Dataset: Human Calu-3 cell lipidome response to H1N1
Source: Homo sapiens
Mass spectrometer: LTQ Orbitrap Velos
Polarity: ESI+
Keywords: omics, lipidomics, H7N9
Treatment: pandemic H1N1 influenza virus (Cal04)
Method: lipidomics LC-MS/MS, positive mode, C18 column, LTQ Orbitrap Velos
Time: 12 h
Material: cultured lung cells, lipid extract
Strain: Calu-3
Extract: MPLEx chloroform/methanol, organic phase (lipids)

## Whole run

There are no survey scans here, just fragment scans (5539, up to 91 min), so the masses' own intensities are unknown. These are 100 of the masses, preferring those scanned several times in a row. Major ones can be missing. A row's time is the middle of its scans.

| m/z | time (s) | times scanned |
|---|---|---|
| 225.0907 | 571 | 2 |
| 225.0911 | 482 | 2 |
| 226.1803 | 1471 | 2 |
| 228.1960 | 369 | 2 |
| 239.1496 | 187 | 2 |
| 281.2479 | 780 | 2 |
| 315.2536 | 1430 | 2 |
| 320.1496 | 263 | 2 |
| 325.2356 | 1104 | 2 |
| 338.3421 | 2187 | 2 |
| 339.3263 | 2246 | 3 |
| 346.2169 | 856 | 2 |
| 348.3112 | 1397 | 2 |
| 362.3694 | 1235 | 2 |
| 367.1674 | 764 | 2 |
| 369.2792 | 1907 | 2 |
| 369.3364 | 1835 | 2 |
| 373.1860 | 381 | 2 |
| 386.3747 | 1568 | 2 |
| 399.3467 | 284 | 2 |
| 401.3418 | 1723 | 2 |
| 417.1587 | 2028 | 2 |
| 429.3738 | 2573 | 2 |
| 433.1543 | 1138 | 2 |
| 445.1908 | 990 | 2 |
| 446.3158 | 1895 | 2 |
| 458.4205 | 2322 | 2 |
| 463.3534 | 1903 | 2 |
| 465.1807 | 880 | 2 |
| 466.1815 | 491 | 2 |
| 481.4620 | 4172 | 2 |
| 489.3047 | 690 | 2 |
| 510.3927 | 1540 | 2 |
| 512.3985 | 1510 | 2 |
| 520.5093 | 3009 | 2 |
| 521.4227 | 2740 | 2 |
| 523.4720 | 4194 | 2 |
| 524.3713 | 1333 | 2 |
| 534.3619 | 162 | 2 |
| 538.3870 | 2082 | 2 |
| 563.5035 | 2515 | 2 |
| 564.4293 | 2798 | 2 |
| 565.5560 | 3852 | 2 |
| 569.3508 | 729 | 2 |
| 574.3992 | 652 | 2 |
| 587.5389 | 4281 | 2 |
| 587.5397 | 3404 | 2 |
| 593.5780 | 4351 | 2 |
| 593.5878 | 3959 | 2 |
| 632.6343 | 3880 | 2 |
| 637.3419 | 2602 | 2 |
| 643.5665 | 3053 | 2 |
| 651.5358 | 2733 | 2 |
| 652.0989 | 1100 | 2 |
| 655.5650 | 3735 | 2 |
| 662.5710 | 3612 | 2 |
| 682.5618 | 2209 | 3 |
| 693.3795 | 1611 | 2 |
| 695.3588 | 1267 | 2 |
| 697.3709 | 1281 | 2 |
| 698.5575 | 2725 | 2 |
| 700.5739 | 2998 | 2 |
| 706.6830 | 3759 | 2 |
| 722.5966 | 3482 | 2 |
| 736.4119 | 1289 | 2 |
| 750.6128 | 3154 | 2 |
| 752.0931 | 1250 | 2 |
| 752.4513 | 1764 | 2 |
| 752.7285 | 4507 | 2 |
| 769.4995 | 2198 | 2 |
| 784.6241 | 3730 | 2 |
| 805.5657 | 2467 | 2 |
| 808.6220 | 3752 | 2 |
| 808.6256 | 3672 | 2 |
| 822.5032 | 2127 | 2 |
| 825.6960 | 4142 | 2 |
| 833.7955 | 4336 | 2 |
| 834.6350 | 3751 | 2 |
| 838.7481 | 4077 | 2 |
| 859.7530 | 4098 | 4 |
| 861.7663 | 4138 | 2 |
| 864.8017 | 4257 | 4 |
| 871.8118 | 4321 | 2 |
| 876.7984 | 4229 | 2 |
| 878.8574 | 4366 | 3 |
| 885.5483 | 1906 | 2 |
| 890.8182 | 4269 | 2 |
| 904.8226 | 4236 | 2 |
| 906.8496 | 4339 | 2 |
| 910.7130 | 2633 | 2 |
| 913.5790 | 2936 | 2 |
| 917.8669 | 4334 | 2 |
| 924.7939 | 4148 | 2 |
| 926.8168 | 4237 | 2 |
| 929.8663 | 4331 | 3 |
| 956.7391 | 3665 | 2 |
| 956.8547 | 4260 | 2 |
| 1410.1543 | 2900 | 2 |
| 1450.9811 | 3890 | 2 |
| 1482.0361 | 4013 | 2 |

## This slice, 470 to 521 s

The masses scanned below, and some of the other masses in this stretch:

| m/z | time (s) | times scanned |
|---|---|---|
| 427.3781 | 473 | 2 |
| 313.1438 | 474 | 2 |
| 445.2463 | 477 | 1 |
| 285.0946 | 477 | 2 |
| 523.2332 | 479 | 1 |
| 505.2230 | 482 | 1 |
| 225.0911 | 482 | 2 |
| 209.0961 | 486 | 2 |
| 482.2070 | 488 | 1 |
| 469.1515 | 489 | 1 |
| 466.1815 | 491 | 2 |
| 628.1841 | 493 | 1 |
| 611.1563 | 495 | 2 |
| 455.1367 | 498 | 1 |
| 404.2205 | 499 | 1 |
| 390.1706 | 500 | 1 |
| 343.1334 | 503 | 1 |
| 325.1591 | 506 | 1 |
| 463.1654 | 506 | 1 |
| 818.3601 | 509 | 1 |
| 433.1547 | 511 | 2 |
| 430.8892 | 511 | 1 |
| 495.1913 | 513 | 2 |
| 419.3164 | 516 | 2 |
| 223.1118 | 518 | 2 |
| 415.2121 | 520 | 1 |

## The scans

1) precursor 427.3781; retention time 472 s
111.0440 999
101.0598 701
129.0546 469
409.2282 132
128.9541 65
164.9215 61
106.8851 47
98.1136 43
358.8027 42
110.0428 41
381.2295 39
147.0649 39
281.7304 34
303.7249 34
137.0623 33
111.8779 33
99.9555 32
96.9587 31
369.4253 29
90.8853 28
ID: Formula candidates: C26H51O4+, score 0.64. The first would be C26H50O4 as [M+H]+. If C26H51O4+: fragment formulas: 129.0546 C6H9O3+, 111.0440 C6H7O2+, 101.0598 C5H9O2+.

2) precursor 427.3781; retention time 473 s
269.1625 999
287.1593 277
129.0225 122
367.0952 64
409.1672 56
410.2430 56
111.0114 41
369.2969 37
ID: The ion is C26H51O4+. A better scan would help confirm this. Much of the strong signal is not assigned to this ion.

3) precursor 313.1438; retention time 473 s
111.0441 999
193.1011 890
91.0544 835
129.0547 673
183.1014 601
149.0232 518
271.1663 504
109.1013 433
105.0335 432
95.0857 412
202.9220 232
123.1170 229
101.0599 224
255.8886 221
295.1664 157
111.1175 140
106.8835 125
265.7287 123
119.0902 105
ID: C19H21O4+; most likely C19H20O4 as [M+H]+. No structure assigned.
Peaks:
  91.0544: C7H7+
  95.0857: C7H11+
  101.0599: C5H9O2+
  105.0335: C7H5O+
  109.1013: C8H13+
  111.0441: C6H7O2+
  111.1175: C8H15+
  123.1170: C9H15+
  129.0547: C6H9O3+
  149.0232: C8H5O3+
  183.1014: C10H15O3+
  193.1011: C15H13+

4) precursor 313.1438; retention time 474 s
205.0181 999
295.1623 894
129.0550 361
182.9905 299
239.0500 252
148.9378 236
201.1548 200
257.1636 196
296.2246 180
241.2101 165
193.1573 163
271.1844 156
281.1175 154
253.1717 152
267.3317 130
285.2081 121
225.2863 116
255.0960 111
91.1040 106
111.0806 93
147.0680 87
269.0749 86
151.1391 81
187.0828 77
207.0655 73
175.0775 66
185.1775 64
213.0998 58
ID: The ion is C19H21O4+. A better scan would help confirm this. Much of the strong signal is not assigned to this ion.

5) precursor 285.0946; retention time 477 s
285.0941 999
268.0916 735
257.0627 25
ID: Formula candidates: C17H17O2S+, score 0.64; C11H18NaO7+, score 0.29. The first would be C17H16O2S as [M+H]+.

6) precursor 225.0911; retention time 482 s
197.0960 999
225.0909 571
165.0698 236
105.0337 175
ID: The ion is C15H13O2+.
Peaks:
  105.0337: C7H5O+
  165.0698: C13H9+ (C2H4O2 lost)
  197.0960: C14H13O+ (CO lost)
  225.0909: C15H13O2+ (precursor)

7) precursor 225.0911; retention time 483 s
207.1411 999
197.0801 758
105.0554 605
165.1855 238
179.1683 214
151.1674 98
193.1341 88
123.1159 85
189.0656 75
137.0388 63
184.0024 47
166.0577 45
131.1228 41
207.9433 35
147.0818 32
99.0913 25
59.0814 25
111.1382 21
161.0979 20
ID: The ion is C15H13O2+. A better scan would help confirm this. Much of the strong signal is not assigned to this ion.

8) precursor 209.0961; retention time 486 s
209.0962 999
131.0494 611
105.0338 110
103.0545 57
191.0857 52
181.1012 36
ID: [M+H]+ of Chalcone (C15H12O); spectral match. O=C(C=Cc1ccccc1)c1ccccc1.
Peaks:
  103.0545: C8H7+ from *C=Cc1ccccc1
  105.0338: C7H5O+ benzoyl
  131.0494: C9H7O+ (C6H6 lost)
  181.1012: C14H13+ (CO lost)
  191.0857: C15H11+ (H2O lost)
  209.0962: C15H13O+ (precursor)

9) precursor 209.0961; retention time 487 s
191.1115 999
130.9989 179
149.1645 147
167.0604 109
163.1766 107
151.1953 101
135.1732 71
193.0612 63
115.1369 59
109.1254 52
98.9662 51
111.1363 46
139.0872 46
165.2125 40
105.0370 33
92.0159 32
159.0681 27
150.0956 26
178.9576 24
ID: The ion is C15H13O+. A better scan would help confirm this. Much of the strong signal is not assigned to this ion.

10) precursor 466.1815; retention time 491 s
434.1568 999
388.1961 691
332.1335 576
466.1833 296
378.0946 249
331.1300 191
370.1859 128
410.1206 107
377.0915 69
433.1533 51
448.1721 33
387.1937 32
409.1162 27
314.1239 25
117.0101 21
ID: Mass differences fit CH4O to 434.1568, C4H8 to 410.1206. Formula candidates: C17H34NNaO10P+, score 0.49.

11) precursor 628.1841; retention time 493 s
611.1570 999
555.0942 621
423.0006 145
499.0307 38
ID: Mass differences fit NH3 to 611.1570. Formula candidates: C22H34N3O18+, score 0.77; C34H30NO11+, score 0.16. If C22H34N3O18+: assigned product ions: 611.1570 C22H31N2O18+, 555.0942 C18H23N2O18+, 423.0006 C8H11N2O18+.

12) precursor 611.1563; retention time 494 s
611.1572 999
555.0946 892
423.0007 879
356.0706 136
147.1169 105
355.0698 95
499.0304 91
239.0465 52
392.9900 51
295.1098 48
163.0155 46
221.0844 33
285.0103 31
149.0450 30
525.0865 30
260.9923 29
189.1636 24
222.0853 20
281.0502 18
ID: Mass differences fit C4H8 to 555.0946. Small ions: 147.1169 C11H15+.

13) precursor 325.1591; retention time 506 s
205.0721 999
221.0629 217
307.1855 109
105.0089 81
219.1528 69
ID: The ion is C24H21O+. A better scan would help confirm this. Much of the strong signal is not assigned to this ion.

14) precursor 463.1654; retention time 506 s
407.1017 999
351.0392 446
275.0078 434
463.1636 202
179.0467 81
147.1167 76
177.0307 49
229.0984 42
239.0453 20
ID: Mass differences fit C4H8 to 407.1017. Small ions: 147.1167 C11H15+.

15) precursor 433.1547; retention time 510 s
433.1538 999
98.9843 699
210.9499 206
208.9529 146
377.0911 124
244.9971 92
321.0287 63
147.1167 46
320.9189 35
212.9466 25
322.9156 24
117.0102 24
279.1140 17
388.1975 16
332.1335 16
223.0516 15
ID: Mass differences fit C4H8 to 377.0911. Small ions: 147.1167 C11H15+.

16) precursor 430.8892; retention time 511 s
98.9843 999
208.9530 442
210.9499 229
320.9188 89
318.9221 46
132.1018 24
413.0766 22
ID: Reads as inorganic or metal-containing ion.

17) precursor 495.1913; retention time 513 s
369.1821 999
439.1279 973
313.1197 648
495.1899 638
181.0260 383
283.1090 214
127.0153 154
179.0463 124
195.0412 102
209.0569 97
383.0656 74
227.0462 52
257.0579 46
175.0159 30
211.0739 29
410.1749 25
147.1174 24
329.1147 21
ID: Mass differences fit C4H8 to 439.1279. Formula candidates: C21H37O9P2+, score 0.58. The first would be C21H36O9P2 as [M+H]+. If C21H37O9P2+: assigned product ions: 439.1279 C17H29O9P2+, 383.0656 C13H21O9P2+, 369.1821 C19H30O5P+, 313.1197 C15H22O5P+, 283.1090 C14H20O4P+, 257.0579 C11H14O5P+, 227.0462 C10H12O4P+, 209.0569 C7H14O5P+, 195.0412 C6H12O5P+, 181.0260 C5H10O5P+, 179.0463 C6H12O4P+, 127.0153 C2H8O4P+.

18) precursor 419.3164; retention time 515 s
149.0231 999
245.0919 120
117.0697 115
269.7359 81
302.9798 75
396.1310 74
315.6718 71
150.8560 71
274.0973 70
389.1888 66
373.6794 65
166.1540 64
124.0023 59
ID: Best ion formula, uncertain: C26H43O4+. Likely class: Benzene and substituted derivatives.
Peaks:
  117.0697: C9H9+
  149.0231: C8H5O3+

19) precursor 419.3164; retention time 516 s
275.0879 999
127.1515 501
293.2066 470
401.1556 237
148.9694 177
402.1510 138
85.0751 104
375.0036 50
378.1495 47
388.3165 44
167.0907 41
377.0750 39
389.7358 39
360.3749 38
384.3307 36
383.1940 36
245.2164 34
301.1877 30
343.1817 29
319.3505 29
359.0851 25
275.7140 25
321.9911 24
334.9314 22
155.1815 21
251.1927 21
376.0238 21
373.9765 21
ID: Best ion formula, uncertain: C26H43O4+. A better scan would help confirm this. Much of the strong signal is not assigned to this ion.

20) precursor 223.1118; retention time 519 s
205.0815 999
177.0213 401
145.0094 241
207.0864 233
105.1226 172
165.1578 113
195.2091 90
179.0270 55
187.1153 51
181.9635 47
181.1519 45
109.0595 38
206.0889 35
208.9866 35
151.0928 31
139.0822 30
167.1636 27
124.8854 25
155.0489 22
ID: The ion is C16H15O+. A better scan would help confirm this. Much of the strong signal is not assigned to this ion.

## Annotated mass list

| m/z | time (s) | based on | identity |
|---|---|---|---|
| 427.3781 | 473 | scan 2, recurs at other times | probably C26H51O4+ (the spectrum may be mixed) (perhaps background, or a peak's tail) |
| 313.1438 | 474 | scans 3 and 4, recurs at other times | probably C19H20O4 [M+H]+ (perhaps background, or a peak's tail) |
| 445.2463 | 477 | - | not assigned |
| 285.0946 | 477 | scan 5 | not assigned |
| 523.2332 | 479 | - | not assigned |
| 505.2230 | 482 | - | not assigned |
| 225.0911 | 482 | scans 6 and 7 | C15H13O2+ |
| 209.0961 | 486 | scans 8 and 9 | putatively Chalcone, C15H12O [M+H]+ |
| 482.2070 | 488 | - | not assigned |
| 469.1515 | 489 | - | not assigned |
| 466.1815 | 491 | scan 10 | not assigned |
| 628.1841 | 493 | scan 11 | not assigned |
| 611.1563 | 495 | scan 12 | not assigned |
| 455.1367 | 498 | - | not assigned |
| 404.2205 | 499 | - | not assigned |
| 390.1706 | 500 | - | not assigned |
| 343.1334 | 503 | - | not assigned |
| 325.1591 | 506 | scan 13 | probably C24H21O+ (the spectrum may be mixed) |
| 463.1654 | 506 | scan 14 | not assigned |
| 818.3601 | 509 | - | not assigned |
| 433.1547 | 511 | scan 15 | not assigned |
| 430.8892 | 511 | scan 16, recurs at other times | probably an inorganic or metal-containing ion (perhaps background, or a peak's tail) |
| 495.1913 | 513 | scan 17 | not assigned |
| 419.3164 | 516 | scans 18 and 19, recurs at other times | tentatively C26H43O4+ (perhaps background, or a peak's tail) |
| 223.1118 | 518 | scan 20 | probably C16H15O+ (the spectrum may be mixed) |
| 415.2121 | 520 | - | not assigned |